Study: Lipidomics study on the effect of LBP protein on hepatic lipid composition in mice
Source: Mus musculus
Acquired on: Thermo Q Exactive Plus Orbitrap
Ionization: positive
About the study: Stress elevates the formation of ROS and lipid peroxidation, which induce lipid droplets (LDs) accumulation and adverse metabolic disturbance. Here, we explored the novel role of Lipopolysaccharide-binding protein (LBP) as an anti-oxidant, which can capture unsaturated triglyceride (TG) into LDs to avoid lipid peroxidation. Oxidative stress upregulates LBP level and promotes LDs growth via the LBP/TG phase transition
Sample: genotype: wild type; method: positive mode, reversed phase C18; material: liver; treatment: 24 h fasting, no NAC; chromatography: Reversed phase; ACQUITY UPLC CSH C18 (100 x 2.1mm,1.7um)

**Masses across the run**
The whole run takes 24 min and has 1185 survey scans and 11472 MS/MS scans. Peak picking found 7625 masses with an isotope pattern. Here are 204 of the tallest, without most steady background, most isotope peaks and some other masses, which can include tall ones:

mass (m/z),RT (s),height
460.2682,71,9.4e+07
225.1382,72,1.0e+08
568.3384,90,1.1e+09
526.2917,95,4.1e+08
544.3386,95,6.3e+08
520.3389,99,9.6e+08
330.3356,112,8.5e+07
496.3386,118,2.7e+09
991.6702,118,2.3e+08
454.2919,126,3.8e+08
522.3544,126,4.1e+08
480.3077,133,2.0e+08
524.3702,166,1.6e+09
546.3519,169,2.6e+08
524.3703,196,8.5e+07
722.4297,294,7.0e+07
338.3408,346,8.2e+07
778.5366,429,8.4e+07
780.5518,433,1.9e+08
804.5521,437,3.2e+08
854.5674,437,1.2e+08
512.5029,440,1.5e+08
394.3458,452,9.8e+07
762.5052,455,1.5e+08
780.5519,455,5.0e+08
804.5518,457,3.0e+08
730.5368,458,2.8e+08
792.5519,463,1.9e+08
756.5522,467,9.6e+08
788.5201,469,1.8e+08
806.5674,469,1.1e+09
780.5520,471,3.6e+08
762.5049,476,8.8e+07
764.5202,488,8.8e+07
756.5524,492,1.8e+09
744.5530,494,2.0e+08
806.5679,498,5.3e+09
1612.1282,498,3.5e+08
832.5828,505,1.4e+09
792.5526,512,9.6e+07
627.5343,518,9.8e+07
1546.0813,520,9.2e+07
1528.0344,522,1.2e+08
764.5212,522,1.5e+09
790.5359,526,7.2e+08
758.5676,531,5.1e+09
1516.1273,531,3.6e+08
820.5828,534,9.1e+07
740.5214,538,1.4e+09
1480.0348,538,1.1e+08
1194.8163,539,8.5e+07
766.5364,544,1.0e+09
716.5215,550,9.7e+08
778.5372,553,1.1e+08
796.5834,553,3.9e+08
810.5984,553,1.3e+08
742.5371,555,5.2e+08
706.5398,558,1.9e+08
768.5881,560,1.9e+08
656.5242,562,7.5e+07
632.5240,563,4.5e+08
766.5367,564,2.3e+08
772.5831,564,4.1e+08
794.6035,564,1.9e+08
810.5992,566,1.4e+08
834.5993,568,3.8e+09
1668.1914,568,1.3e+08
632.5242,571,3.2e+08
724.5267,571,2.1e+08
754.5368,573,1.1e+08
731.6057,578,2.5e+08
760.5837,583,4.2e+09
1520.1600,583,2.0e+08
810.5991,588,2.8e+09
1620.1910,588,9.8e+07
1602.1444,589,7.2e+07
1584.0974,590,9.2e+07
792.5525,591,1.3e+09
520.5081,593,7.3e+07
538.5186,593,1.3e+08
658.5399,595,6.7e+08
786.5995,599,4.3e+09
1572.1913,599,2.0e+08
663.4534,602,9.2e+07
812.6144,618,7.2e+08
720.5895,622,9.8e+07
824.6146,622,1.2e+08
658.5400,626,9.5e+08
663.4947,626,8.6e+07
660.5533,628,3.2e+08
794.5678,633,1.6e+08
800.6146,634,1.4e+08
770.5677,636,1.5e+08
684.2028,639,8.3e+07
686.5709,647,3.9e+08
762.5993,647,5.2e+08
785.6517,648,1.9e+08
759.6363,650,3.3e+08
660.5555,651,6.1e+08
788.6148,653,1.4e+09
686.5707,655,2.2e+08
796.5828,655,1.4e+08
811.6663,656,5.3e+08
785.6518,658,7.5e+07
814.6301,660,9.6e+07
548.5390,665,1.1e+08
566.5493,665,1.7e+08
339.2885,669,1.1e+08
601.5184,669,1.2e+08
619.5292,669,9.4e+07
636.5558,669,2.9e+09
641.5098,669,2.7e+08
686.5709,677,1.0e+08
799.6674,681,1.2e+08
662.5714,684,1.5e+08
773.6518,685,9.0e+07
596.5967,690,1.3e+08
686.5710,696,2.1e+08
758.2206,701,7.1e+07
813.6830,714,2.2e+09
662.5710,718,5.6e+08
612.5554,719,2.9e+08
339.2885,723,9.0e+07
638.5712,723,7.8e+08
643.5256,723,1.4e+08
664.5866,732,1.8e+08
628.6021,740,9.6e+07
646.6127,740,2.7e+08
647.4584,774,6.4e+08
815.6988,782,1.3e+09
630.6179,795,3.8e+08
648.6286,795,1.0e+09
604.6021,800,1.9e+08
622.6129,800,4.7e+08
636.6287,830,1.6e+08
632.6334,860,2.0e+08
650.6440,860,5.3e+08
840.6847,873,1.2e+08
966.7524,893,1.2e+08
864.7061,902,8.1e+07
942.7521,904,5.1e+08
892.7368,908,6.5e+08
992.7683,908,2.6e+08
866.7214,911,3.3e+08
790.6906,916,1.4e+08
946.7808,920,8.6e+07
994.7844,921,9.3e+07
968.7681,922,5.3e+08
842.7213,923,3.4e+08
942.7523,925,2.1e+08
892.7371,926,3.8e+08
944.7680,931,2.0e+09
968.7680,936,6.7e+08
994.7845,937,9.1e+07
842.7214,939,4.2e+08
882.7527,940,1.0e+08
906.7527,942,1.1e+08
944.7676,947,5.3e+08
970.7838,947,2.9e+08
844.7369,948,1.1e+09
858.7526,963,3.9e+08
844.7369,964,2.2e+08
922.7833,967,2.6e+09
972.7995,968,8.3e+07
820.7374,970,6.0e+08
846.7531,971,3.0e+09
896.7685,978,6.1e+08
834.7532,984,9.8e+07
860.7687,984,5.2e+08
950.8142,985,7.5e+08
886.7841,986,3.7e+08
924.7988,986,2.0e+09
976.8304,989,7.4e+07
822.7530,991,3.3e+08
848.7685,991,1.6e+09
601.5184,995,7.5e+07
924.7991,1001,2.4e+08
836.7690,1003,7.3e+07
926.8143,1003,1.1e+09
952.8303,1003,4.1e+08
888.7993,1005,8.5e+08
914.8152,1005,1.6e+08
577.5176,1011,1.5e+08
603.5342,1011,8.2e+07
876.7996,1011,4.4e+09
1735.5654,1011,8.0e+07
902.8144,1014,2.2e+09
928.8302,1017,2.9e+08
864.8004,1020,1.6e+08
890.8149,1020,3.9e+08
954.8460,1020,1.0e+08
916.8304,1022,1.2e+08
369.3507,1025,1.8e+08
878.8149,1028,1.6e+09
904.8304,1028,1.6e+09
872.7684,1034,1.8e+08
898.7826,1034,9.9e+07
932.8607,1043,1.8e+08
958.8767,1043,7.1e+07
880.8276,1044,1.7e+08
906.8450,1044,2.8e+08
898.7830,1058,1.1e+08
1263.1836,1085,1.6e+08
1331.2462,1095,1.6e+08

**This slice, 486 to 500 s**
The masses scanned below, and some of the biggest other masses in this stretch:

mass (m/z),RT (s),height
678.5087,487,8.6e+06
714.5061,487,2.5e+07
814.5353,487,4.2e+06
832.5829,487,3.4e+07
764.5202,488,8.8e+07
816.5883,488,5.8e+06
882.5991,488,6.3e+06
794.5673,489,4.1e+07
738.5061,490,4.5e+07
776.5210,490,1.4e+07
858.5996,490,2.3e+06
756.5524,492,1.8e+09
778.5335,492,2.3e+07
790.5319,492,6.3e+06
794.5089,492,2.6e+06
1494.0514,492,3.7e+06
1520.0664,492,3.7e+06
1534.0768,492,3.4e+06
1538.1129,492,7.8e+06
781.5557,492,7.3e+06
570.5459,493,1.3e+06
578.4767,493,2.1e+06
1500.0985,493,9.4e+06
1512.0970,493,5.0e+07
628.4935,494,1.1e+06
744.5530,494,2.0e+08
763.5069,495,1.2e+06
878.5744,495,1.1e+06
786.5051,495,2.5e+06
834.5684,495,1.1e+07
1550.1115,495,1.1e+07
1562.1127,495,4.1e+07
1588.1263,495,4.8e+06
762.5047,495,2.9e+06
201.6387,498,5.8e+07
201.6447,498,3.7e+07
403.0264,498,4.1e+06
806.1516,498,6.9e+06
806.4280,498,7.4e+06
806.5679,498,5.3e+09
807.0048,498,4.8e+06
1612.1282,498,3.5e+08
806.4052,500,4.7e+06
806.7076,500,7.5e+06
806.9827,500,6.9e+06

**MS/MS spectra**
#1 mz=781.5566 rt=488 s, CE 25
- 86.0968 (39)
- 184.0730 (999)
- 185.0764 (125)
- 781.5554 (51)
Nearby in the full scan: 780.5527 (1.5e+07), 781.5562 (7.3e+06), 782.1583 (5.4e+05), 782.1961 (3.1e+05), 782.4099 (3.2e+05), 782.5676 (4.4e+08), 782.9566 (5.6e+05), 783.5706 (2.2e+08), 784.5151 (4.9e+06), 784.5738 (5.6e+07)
Probably PC 36:5, C44H78NO8P, as [M+H]+. The selected precursor is its M+1 isotope peak.

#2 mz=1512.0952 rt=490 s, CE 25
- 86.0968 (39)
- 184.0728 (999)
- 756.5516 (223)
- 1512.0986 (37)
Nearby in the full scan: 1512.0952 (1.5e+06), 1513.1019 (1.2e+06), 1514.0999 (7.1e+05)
Probably PC 34:3, C42H78NO8P, as [2M+H]+. Another ion of the same compound would help confirm this.
Peak assignments: m/z 184.0728 C5H15NO4P+; m/z 1512.0986 C84H157N2O16P2+ (precursor)

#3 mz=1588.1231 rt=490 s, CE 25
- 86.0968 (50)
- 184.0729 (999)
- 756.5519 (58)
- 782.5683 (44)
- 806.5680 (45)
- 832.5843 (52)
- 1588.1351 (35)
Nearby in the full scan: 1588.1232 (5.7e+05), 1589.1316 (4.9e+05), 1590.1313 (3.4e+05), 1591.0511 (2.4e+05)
Tentative composition C90H161N2O16P2+.
Peak assignments: m/z 86.0968 C5H12N+; m/z 184.0729 C5H15NO4P+; m/z 1588.1351 C90H161N2O16P2+ (precursor)

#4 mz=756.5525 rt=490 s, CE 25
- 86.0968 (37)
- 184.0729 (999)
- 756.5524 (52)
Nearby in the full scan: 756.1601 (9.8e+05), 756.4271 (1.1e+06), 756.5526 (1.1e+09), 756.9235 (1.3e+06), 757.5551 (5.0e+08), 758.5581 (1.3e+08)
Comes out with scan 2, and together they fit one molecule, C42H78NO8P, as [2M+H]+ there and [M+H]+ here. So this ion is probably C42H79NO8P+.
Peak assignments: m/z 184.0729 C5H15NO4P+; m/z 756.5524 C42H79NO8P+ (precursor)

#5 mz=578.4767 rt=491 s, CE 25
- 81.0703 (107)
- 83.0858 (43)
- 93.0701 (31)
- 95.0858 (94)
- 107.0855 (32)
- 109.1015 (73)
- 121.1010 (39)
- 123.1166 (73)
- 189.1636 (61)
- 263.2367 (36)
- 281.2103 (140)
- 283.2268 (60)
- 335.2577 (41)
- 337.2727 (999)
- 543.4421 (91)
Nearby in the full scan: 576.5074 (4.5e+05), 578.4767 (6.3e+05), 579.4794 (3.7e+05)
DG 14:2_18:2, C35H60O5, [M+NH4]+; diacylglycerol by its class-specific fragments. Chain lengths come from the fragments; sn-positions and double-bond positions are open.
Peak assignments: m/z 81.0703 C6H9+; m/z 83.0858 C6H11+; m/z 95.0858 C7H11+; m/z 109.1015 C8H13+; m/z 123.1166 C9H15+; m/z 189.1636 C14H21+; m/z 283.2268 C17H31O3+; m/z 335.2577 C21H35O3+; m/z 543.4421 C35H59O4+

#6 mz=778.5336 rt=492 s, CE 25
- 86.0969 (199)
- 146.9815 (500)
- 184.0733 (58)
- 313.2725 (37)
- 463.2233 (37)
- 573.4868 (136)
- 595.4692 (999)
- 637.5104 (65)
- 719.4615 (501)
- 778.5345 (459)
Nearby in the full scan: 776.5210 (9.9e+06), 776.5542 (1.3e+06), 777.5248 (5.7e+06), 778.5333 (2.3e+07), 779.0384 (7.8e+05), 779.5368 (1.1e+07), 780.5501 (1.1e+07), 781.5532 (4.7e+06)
Comes out with scan 2, and together they fit one molecule, C42H78NO8P, as [2M+H]+ there and [M+Na]+ here. So this ion is probably C42H78NNaO8P+.
Peak assignments: m/z 86.0969 C5H12N+; m/z 146.9815 C2H5NaO4P+; m/z 463.2233 C23H37NaO6P+; m/z 719.4615 C39H69NaO8P+; m/z 778.5345 C42H78NNaO8P+ (precursor)

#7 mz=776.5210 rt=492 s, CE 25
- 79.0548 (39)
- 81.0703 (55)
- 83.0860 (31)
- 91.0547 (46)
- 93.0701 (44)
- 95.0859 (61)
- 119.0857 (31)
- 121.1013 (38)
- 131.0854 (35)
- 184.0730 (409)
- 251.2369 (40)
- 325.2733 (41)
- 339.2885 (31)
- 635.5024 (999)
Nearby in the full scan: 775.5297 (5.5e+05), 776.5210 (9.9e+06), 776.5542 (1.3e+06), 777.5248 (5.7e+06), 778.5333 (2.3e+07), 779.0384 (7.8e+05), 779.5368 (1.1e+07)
Ion formula C44H75NO8P+; adduct and structure open.

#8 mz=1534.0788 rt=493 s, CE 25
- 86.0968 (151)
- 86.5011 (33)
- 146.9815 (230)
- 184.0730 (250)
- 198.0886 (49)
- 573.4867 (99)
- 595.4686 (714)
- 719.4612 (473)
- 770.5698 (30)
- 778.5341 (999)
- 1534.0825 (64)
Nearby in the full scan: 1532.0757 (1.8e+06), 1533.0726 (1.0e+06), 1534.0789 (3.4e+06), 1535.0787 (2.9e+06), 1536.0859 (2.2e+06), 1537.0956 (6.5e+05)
Elutes with scan 2, and together they fit one molecule, C42H78NO8P, as [2M+H]+ there and [2M+Na]+ here. So this ion is probably C84H156N2NaO16P2+.

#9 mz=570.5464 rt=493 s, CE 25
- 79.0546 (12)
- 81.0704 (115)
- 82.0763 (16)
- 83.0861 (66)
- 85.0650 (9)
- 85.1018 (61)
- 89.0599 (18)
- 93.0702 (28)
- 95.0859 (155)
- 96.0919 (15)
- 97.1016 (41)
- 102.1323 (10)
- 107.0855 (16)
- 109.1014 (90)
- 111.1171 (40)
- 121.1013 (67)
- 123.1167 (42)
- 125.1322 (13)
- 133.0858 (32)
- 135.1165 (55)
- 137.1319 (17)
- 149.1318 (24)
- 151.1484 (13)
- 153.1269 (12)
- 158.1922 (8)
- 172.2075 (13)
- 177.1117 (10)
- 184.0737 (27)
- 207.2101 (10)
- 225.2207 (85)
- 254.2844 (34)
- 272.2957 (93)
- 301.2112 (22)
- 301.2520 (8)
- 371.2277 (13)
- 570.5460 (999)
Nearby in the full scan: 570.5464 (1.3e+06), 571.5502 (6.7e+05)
Low-mass fragments fit 151.1484 C11H19+, 135.1165 C10H15+, 125.1322 C9H17+, 123.1167 C9H15+, 121.1013 C9H13+, 111.1171 C8H15+, 109.1014 C8H13+, 107.0855 C8H11+, 97.1016 C7H13+, 95.0859 C7H11+, 93.0702 C7H9+, 89.0599 C4H9O2+, 85.1018 C6H13+, 85.0650 C5H9O+, 83.0861 C6H11+, 81.0704 C6H9+, 79.0546 C6H7+. No formula scored well. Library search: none.

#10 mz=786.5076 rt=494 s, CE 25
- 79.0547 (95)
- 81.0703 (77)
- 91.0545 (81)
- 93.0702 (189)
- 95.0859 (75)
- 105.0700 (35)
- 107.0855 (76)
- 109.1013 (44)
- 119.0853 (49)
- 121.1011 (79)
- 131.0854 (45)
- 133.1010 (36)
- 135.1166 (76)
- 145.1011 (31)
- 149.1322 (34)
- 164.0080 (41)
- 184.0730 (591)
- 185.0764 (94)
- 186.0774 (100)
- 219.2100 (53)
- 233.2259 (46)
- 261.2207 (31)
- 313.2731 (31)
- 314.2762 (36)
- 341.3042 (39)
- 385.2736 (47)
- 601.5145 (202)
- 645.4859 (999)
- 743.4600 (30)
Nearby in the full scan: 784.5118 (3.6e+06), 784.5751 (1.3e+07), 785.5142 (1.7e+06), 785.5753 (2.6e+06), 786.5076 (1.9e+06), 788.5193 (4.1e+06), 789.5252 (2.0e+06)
Ion formula C45H73NO8P+; adduct and structure open.

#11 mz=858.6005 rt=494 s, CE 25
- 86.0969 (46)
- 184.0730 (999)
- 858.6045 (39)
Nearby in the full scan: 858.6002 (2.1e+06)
Likely formula C50H84NO8P ([M+H]+, ion C50H85NO8P+). Class: Glycerophospholipids.
Peak assignments: m/z 86.0969 C5H12N+; m/z 184.0730 C5H15NO4P+; m/z 858.6045 C50H85NO8P+ (precursor)

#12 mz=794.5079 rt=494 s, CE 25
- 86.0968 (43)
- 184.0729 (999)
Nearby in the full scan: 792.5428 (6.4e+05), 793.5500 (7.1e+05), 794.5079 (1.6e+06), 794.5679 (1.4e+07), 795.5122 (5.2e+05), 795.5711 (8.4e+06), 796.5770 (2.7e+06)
Elutes with scan 2, and together they fit one molecule, C42H78NO8P, as [2M+H]+ there and [M+K]+ here. Probably PC 34:3, C42H78NO8P, as [M+K]+. Another ion of the same compound would help confirm this. The spectrum may be mixed.
Peak assignments: m/z 86.0968 C5H12N+

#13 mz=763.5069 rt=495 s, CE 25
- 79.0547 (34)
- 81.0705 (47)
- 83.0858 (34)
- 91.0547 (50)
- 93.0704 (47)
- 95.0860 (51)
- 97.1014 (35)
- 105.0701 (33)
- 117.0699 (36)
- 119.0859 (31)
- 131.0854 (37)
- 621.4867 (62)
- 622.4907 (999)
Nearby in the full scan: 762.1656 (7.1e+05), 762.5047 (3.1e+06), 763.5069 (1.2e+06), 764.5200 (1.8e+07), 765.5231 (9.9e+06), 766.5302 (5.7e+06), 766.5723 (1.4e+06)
Tentative composition C43H73NO8P+. The selected precursor is its M+1 isotope peak.

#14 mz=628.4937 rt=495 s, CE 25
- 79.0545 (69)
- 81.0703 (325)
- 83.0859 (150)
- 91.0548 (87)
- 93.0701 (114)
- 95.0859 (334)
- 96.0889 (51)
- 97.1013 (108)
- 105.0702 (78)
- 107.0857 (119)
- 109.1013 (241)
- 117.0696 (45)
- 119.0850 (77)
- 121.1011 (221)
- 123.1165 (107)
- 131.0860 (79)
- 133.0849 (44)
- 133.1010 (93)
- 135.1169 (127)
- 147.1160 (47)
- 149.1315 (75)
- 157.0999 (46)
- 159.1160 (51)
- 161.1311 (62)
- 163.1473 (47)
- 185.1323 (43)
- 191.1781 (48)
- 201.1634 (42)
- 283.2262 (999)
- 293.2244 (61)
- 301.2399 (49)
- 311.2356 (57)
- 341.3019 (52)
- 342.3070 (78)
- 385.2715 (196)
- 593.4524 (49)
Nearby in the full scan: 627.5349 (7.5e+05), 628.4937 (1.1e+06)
Tentative composition C39H66NO5+.
Peak assignments: m/z 79.0545 C6H7+; m/z 81.0703 C6H9+; m/z 83.0859 C6H11+; m/z 91.0548 C7H7+; m/z 93.0701 C7H9+; m/z 95.0859 C7H11+; m/z 97.1013 C7H13+; m/z 105.0702 C8H9+; m/z 107.0857 C8H11+; m/z 109.1013 C8H13+; m/z 117.0696 C9H9+; m/z 119.0850 C9H11+; m/z 121.1011 C9H13+; m/z 123.1165 C9H15+; m/z 131.0860 C10H11+; m/z 133.1010 C10H13+; m/z 135.1169 C10H15+; m/z 185.1323 C14H17+; m/z 201.1634 C15H21+; m/z 283.2262 C17H31O3+

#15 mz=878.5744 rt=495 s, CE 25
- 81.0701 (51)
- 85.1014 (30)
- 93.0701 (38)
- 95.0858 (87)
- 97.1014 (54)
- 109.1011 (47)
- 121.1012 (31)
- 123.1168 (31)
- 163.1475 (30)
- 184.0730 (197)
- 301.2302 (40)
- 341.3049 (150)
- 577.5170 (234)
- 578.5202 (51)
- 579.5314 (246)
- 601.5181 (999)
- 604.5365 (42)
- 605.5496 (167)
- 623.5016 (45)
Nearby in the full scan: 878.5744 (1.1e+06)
phosphatidylinositol; PI 36:3; C45H81O13P; [M+NH4]+. Sum composition; the individual chains are not resolved.
Peak assignments: m/z 81.0701 C6H9+; m/z 95.0858 C7H11+; m/z 97.1014 C7H13+; m/z 109.1011 C8H13+; m/z 341.3049 C21H41O3+; m/z 601.5181 C39H69O4+; m/z 605.5496 C39H73O4+; m/z 623.5016 C34H72O7P+

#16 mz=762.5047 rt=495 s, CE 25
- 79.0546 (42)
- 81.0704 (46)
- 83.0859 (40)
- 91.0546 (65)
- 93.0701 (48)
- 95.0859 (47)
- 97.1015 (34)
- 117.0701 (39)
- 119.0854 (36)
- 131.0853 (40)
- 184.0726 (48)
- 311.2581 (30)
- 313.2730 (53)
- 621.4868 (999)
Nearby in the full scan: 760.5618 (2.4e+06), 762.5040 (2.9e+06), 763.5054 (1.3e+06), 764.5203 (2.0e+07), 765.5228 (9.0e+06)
Fragments are those of a phosphatidylethanolamine. Mass fits PE 38:7, C43H72NO8P, as [M+H]+.
Peak assignments: m/z 79.0546 C6H7+; m/z 81.0704 C6H9+; m/z 91.0546 C7H7+; m/z 93.0701 C7H9+; m/z 95.0859 C7H11+; m/z 313.2730 C19H37O3+

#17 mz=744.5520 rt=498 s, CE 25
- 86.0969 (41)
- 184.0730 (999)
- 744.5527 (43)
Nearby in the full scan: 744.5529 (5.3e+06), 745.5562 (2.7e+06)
Likely formula C41H78NO8P ([M+H]+, ion C41H79NO8P+). Class: Glycerophospholipids.
Peak assignments: m/z 86.0969 C5H12N+; m/z 184.0730 C5H15NO4P+; m/z 744.5527 C41H79NO8P+ (precursor)

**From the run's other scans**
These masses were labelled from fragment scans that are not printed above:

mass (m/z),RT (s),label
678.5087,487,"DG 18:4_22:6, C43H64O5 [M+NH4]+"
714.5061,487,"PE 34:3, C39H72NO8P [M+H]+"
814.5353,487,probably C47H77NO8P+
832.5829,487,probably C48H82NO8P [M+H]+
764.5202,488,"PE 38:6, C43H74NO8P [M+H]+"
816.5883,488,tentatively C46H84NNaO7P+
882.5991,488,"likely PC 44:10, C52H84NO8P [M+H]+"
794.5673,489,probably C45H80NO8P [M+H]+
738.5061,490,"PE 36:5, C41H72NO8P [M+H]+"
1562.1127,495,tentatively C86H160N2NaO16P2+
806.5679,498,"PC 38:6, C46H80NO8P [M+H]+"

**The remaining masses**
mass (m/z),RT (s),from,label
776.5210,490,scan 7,probably C44H75NO8P+
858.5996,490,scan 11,probably C50H84NO8P [M+H]+
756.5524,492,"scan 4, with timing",probably [M+H]+ of the molecule that gives 794.5089 (likely PC 34:3)
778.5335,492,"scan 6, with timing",probably [M+Na]+ of the molecule that gives 794.5089 (likely PC 34:3)
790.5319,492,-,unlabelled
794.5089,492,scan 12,"likely PC 34:3, C42H78NO8P [M+K]+ (the spectrum may be mixed)"
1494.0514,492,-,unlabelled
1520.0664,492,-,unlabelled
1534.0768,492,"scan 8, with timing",probably [2M+Na]+ of the molecule that gives 794.5089 (likely PC 34:3)
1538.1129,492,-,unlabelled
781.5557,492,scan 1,perhaps an isotope peak of C44H79NO8P+
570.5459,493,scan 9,unlabelled
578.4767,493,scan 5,"DG 14:2_18:2, C35H60O5 [M+NH4]+"
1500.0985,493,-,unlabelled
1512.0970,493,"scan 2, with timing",probably [2M+H]+ of the molecule that gives 794.5089 (likely PC 34:3)
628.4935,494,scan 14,tentatively C39H66NO5+
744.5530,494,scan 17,probably C41H78NO8P [M+H]+
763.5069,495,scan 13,perhaps an isotope peak of C43H73NO8P+
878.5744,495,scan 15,"PI 36:3, C45H81O13P [M+NH4]+"
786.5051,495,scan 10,probably C45H73NO8P+
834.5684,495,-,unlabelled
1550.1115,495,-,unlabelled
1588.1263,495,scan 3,tentatively C90H161N2O16P2+
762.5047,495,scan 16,"PE 38:7, C43H72NO8P [M+H]+"
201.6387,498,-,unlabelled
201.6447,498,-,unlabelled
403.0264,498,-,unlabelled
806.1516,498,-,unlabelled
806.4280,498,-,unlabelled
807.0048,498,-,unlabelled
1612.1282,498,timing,probably [2M+H]+ of the molecule that gives 806.5679 (PC 38:6)
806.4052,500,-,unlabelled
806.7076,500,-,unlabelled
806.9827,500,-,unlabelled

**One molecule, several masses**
- At 492 s, 5 masses probably come from one molecule, likely PC 34:3 (C42H78NO8P): 794.5089 [M+K]+, 756.5524 [M+H]+, 778.5335 [M+Na]+, 1512.0970 [2M+H]+ and 1534.0768 [2M+Na]+.
- At 498 s, 2 masses probably come from one molecule, PC 38:6 (C46H80NO8P): 806.5679 [M+H]+ and 1612.1282 [2M+H]+.